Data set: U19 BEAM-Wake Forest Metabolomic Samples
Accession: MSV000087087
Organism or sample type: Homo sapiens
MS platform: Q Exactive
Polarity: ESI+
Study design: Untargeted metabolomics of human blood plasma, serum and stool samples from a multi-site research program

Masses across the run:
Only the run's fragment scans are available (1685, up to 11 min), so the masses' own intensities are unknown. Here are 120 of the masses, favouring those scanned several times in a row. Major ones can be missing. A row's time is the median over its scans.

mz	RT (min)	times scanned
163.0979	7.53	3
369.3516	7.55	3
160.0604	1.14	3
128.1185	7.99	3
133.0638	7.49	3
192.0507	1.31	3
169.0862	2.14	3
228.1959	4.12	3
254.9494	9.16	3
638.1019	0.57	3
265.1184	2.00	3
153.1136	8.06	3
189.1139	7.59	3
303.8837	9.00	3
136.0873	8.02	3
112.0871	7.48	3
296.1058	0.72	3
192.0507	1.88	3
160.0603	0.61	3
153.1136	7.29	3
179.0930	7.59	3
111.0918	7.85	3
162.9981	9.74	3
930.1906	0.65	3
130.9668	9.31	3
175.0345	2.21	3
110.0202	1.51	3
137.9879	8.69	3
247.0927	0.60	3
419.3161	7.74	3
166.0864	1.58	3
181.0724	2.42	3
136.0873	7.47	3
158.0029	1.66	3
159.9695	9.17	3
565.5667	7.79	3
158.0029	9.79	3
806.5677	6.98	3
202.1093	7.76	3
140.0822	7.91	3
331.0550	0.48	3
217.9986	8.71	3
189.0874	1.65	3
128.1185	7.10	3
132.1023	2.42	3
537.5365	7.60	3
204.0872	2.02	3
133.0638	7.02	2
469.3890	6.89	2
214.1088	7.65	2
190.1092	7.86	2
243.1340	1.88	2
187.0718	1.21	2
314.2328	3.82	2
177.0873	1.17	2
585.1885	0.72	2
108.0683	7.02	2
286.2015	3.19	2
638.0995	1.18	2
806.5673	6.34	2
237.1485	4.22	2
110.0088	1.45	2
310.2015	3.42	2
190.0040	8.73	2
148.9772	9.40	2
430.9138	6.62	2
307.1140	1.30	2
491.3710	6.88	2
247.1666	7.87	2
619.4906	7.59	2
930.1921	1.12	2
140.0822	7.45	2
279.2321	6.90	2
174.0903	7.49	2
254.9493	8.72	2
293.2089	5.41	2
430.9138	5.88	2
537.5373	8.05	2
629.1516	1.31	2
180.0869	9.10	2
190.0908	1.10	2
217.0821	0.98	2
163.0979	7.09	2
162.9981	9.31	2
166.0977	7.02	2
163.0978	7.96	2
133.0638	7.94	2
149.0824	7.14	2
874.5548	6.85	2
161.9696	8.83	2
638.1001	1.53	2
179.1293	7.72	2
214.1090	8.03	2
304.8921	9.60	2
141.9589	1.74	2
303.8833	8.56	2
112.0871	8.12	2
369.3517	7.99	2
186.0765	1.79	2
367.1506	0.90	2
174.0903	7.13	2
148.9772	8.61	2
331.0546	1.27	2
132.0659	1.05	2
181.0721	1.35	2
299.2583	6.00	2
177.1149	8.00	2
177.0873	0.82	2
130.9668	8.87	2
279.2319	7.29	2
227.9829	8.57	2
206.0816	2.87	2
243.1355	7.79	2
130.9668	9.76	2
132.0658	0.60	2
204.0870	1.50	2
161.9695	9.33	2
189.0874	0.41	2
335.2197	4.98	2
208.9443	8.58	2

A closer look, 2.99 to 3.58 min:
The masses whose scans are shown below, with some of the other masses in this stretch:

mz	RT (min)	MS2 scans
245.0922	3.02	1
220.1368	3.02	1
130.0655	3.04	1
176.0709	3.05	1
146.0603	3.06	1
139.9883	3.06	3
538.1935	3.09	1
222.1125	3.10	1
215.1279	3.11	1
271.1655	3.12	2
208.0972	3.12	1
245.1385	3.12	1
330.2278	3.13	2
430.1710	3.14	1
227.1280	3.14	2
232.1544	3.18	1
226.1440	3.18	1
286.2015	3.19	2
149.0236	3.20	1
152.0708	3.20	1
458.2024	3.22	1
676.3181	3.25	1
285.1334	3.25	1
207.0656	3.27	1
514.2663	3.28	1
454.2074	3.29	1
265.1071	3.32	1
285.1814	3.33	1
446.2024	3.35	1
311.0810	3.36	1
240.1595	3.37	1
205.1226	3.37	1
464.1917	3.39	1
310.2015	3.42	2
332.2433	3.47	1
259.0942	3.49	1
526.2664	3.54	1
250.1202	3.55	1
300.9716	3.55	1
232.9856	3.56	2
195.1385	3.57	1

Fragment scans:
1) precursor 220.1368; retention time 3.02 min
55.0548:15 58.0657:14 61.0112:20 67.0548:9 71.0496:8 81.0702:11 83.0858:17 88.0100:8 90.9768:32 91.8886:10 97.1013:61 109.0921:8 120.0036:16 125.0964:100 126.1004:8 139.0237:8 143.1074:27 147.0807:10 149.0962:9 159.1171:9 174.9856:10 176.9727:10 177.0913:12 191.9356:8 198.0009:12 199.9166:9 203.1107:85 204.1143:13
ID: The ion is C10H22NO2S+.
Peak assignments:
55.0548 = C4H7+
58.0657 = C3H8N+
61.0112 = C2H5S+
67.0548 = C5H7+
71.0496 = C4H7O+
81.0702 = C6H9+
83.0858 = C6H11+
97.1013 = C7H13+
125.0964 = C8H13O+
143.1074 = C8H15O2+ (C2H7NS lost)
203.1107 = C10H19O2S+ (NH3 lost)

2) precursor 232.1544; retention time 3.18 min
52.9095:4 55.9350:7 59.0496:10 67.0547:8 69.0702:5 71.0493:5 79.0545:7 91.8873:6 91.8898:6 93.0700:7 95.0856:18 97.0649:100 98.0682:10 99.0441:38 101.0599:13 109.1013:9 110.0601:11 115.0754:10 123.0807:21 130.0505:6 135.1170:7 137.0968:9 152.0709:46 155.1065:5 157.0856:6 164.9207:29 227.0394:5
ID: The ion is C11H22NO4+.
Peak assignments:
59.0496 = C3H7O+
67.0547 = C5H7+
69.0702 = C5H9+
71.0493 = C4H7O+
79.0545 = C6H7+
93.0700 = C7H9+
95.0856 = C7H11+
97.0649 = C6H9O+
99.0441 = C5H7O2+
101.0599 = C5H9O2+
109.1013 = C8H13+
115.0754 = C6H11O2+
123.0807 = C8H11O+
135.1170 = C10H15+
137.0968 = C9H13O+
152.0709 = C8H10NO2+
155.1065 = C9H15O2+ (C2H7NO2 lost)
157.0856 = C8H13O3+ (C3H9NO lost)

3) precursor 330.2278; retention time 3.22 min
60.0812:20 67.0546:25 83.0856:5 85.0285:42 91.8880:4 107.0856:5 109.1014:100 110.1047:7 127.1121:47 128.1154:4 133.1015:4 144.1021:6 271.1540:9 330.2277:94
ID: acylcarnitine; CAR 10:1;O; C17H31NO5; [M+H]+.
Peak assignments:
60.0812 = C3H10N+
67.0546 = C5H7+
83.0856 = C6H11+
85.0285 = C4H5O2+
107.0856 = C8H11+
109.1014 = C8H13+
127.1121 = C8H15O+
133.1015 = C10H13+
144.1021 = C7H14NO2+
271.1540 = C14H23O5+ (C3H9N lost)
330.2277 = C17H32NO5+ (precursor)

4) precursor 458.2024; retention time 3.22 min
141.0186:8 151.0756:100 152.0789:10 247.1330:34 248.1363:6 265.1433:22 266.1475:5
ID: C21H32NO10+; most likely C21H28O10 as [M+NH4]+. No structure assigned.
Possible structures for C21H28O10 [M+NH4]+ (probability):
gamma-CEHC glucuronide, Cc1c(OC2OC(C(=O)O)C(O)C(O)C2O)cc2c(c1C)OC(C)(CCC(=O)O)CC2, p=45%
something else, p=55%
Peak assignments:
141.0186 = C6H5O4+
151.0756 = C9H11O2+
247.1330 = C15H19O3+
265.1433 = C15H21O4+

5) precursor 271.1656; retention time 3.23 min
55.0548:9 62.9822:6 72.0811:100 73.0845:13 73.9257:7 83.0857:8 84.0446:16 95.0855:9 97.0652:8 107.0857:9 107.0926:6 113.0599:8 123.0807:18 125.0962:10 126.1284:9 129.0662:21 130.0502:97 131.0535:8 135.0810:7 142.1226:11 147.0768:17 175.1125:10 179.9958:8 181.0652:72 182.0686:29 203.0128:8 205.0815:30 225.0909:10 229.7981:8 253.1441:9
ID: Tentatively the lipid FA 8:1 amide of glutamine (C13H22N2O4, [M+H]+).
Peak assignments:
55.0548 = C4H7+
72.0811 = C4H10N+
83.0857 = C6H11+
84.0446 = C4H6NO+
95.0855 = C7H11+
97.0652 = C6H9O+
107.0857 = C8H11+
113.0599 = C6H9O2+
123.0807 = C8H11O+
125.0962 = C8H13O+
126.1284 = C8H16N+
129.0662 = C5H9N2O2+
130.0502 = C5H8NO3+
135.0810 = C9H11O+
142.1226 = C8H16NO+
147.0768 = C5H11N2O3+
175.1125 = C12H15O+

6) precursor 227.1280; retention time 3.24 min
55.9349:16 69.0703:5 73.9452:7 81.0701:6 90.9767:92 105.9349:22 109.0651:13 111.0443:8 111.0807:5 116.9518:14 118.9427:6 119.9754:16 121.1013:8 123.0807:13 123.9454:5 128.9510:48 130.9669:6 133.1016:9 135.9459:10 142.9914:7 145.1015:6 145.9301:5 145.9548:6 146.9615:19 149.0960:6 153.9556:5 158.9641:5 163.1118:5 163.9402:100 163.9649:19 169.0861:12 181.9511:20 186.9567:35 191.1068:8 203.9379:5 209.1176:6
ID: The ion is C12H19O4+. This scan alone may not settle the call. Much of the strong signal is not assigned to this ion.

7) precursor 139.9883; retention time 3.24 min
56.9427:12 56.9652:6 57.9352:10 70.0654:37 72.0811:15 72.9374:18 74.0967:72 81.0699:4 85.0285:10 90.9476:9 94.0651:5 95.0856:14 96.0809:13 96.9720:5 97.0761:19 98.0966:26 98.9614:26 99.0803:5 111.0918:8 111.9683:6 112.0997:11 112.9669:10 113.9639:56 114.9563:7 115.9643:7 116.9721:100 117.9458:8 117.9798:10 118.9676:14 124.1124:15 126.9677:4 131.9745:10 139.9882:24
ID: Reads as inorganic or metal-containing ion.

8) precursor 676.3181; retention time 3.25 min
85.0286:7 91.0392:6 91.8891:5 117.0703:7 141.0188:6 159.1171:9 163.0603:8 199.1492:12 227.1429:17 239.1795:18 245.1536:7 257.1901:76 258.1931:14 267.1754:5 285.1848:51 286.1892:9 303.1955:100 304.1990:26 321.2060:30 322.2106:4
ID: C31H50NO15+; most likely C31H46O15 as [M+NH4]+. No structure assigned.
Peak assignments:
85.0286 = C4H5O2+
91.0392 = C3H7O3+
117.0703 = C9H9+
141.0188 = C6H5O4+
159.1171 = C12H15+
163.0603 = C6H11O5+
199.1492 = C15H19+
227.1429 = C16H19O+
239.1795 = C18H23+
245.1536 = C16H21O2+
257.1901 = C18H25O+
267.1754 = C19H23O+
285.1848 = C19H25O2+
303.1955 = C19H27O3+
321.2060 = C19H29O4+

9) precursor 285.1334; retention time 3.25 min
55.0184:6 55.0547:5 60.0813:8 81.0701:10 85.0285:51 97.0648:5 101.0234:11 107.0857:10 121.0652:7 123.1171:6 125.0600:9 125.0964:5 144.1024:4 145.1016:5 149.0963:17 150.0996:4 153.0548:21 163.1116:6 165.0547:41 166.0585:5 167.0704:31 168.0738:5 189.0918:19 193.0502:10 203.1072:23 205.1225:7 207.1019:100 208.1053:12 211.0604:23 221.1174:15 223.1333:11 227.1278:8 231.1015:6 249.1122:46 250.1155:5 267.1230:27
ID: C14H21O6+; most likely C14H20O6 as [M+H]+. No structure assigned.
Possible structures for C14H20O6 [M+H]+ (probability):
Cc1c(CCCC(C)O)oc(CCC(=O)O)c1C(=O)O, p=21%
something else, p=79%
Peak assignments:
55.0184 = C3H3O+
55.0547 = C4H7+
81.0701 = C6H9+
85.0285 = C4H5O2+
97.0648 = C6H9O+
101.0234 = C4H5O3+
107.0857 = C8H11+
121.0652 = C8H9O+
123.1171 = C9H15+
125.0600 = C7H9O2+
125.0964 = C8H13O+
145.1016 = C11H13+
149.0963 = C10H13O+
153.0548 = C8H9O3+
163.1116 = C11H15O+
165.0547 = C9H9O3+
167.0704 = C9H11O3+
189.0918 = C12H13O2+
203.1072 = C13H15O2+
205.1225 = C13H17O2+ (CH4O4 lost)
207.1019 = C12H15O3+ (C2H6O3 lost)
211.0604 = C10H11O5+ (C4H10O lost)
221.1174 = C13H17O3+ (CH2O2 + H2O lost)
223.1333 = C13H19O3+ (CH2O3 lost)
227.1278 = C12H19O4+ (C2H2O2 lost)
231.1015 = C14H15O3+ (3 H2O lost)
249.1122 = C14H17O4+ (2 H2O lost)
267.1230 = C14H19O5+ (H2O lost)

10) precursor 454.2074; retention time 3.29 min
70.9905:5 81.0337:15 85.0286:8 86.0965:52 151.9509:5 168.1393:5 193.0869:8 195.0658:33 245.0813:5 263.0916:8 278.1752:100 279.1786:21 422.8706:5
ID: C22H32NO9+; most likely C22H31NO9 as [M+H]+. No structure assigned.
Possible structures for C22H31NO9 [M+H]+ (probability):
O=C(O)C1OC(Oc2cc(CCCCC(=O)N3CCCCC3)ccc2O)C(O)C(O)C1O (in silico), p=12%
O=C(O)C1OC(Oc2ccc(CCCCC(=O)N3CCCCC3)cc2O)C(O)C(O)C1O (in silico), p=10%
something else, p=78%
Peak assignments:
81.0337 = C5H5O+
85.0286 = C4H5O2+
86.0965 = C5H12N+
168.1393 = C10H18NO+
193.0869 = C11H13O3+
195.0658 = C10H11O4+
245.0813 = C14H13O4+
263.0916 = C14H15O5+
278.1752 = C16H24NO3+

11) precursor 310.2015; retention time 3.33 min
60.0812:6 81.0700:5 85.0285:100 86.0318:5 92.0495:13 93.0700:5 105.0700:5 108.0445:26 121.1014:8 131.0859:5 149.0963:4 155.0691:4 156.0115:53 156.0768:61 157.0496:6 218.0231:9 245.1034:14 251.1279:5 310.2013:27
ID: Level 3: CAR 10:3 | C17H27NO4 | [M+H]+.
Peak assignments:
60.0812 = C3H10N+
81.0700 = C6H9+
85.0285 = C4H5O2+
92.0495 = C6H6N+
93.0700 = C7H9+
105.0700 = C8H9+
108.0445 = C6H6NO+
121.1014 = C9H13+
131.0859 = C10H11+
149.0963 = C10H13O+
157.0496 = C7H9O4+
251.1279 = C14H19O4+ (C3H9N lost)
310.2013 = C17H28NO4+ (precursor)

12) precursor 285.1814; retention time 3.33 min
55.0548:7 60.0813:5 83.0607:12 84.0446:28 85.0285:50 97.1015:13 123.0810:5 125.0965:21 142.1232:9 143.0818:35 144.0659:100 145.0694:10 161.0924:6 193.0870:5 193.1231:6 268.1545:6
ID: Ion formula probably C14H25N2O4+.
Peak assignments:
55.0548 = C4H7+
60.0813 = C3H10N+
83.0607 = C4H7N2+
84.0446 = C4H6NO+
85.0285 = C4H5O2+
97.1015 = C7H13+
123.0810 = C8H11O+
125.0965 = C8H13O+
142.1232 = C8H16NO+
143.0818 = C6H11N2O2+
144.0659 = C6H10NO3+
161.0924 = C6H13N2O3+
193.0870 = C11H13O3+
193.1231 = C12H17O2+ (C2H8N2O2 lost)
268.1545 = C14H22NO4+ (NH3 lost)

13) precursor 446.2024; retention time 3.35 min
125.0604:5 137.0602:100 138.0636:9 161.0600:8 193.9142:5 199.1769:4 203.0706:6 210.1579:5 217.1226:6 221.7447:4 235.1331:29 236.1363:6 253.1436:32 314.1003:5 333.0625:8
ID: C20H32NO10+; most likely C20H28O10 as [M+NH4]+. No structure assigned.
Peak assignments:
125.0604 = C7H9O2+
137.0602 = C8H9O2+
161.0600 = C10H9O2+
203.0706 = C12H11O3+
217.1226 = C14H17O2+
235.1331 = C14H19O3+
253.1436 = C14H21O4+

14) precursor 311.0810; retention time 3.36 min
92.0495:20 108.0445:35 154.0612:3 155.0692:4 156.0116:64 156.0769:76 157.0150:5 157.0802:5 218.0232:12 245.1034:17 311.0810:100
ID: [M+H]+, C12H14N4O4S, n1c(OC)cc(NS(=O)(=O)c2ccc(N)cc2)nc1OC, Sulfadimethoxine [level 2] Alternative with the same formula: Sulfadoxine (COc1ncnc(NS(=O)(=O)c2ccc(N)cc2)c1OC).
Peak assignments:
92.0495 = C6H6N+
108.0445 = C6H6NO+
154.0612 = C6H8N3O2+
156.0116 = C6H6NO2S+
156.0769 = C6H10N3O2+
218.0232 = C6H8N3O4S+ (C6H7N lost)
245.1034 = C12H13N4O2+ (H2O2S lost)
311.0810 = C12H15N4O4S+ (precursor)

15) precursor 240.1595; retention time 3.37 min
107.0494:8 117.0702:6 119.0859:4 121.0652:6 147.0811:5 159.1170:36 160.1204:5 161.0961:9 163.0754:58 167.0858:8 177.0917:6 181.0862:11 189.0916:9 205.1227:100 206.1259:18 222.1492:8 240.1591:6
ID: The ion is C13H22NO3+.
Peak assignments:
107.0494 = C7H7O+
117.0702 = C9H9+
119.0859 = C9H11+
121.0652 = C8H9O+
147.0811 = C10H11O+
159.1170 = C12H15+
161.0961 = C11H13O+
163.0754 = C10H11O2+
177.0917 = C11H13O2+
181.0862 = C10H13O3+ (C3H9N lost)
205.1227 = C13H17O2+ (H2O + NH3 lost)
222.1492 = C13H20NO2+ (H2O lost)
240.1591 = C13H22NO3+ (precursor)

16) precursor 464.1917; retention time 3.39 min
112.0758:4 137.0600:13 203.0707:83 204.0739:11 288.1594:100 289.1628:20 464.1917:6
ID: C23H30NO9+; most likely C23H29NO9 as [M+H]+. No structure assigned.
Possible structures for C23H29NO9 [M+H]+ (probability):
COc1cc(C=CC=CC(=O)N2CCCCC2)ccc1OC1OC(C(=O)O)C(O)C(O)C1O (in silico), p=21%
COc1ccc(C=CC=CC(=O)N2CCCCC2)cc1OC1OC(C(=O)O)C(O)C(O)C1O (in silico), p=3%
something else, p=76%
Peak assignments:
112.0758 = C6H10NO+
137.0600 = C8H9O2+
203.0707 = C12H11O3+
288.1594 = C17H22NO3+
464.1917 = C23H30NO9+ (precursor)

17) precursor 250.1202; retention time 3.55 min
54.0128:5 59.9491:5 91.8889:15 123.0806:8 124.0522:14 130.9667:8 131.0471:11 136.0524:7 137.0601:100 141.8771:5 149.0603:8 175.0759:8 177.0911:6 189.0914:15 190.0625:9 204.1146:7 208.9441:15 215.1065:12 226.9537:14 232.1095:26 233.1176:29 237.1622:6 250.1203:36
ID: Losses from the precursor: H2O to 232.1095. Fragments with one fitting formula: 137.0601 C8H9O2+, 123.0806 C8H11O+.

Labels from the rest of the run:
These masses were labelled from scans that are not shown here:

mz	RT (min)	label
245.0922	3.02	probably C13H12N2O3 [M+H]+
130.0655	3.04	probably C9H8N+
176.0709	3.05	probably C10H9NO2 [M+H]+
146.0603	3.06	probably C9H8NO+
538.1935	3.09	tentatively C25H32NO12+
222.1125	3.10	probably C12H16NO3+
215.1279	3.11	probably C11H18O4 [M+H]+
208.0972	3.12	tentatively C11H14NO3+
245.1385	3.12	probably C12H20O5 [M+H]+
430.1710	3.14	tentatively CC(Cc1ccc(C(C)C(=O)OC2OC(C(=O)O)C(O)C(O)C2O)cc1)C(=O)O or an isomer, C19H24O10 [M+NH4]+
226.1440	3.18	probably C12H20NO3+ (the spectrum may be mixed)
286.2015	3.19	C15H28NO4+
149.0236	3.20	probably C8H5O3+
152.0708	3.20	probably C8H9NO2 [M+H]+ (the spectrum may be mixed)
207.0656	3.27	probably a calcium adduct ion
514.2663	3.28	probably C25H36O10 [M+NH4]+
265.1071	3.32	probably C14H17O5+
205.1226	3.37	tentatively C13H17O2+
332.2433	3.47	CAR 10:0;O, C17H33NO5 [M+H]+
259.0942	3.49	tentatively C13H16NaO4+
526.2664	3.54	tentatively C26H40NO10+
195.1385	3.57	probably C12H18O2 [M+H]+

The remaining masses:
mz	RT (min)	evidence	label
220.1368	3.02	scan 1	C10H22NO2S+
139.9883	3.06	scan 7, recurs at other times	probably an inorganic or metal-containing ion (perhaps background, or a peak's tail)
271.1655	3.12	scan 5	tentatively FA 8:1 amide of glutamine, C13H22N2O4 [M+H]+
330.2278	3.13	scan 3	CAR 10:1;O, C17H31NO5 [M+H]+
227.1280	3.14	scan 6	probably C12H19O4+ (the spectrum may be mixed)
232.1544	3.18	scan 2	C11H22NO4+
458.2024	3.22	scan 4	probably C21H28O10 [M+NH4]+
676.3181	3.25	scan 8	probably C31H46O15 [M+NH4]+
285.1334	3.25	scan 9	probably C14H20O6 [M+H]+
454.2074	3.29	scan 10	probably C22H31NO9 [M+H]+
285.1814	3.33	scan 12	tentatively C14H25N2O4+
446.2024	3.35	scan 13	probably C20H28O10 [M+NH4]+
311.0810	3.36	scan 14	putatively Sulfadimethoxine or an isomer, C12H14N4O4S [M+H]+, often an added standard
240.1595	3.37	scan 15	C13H22NO3+
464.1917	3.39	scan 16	probably C23H29NO9 [M+H]+
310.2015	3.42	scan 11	CAR 10:3, C17H27NO4 [M+H]+
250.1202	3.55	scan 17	not assigned
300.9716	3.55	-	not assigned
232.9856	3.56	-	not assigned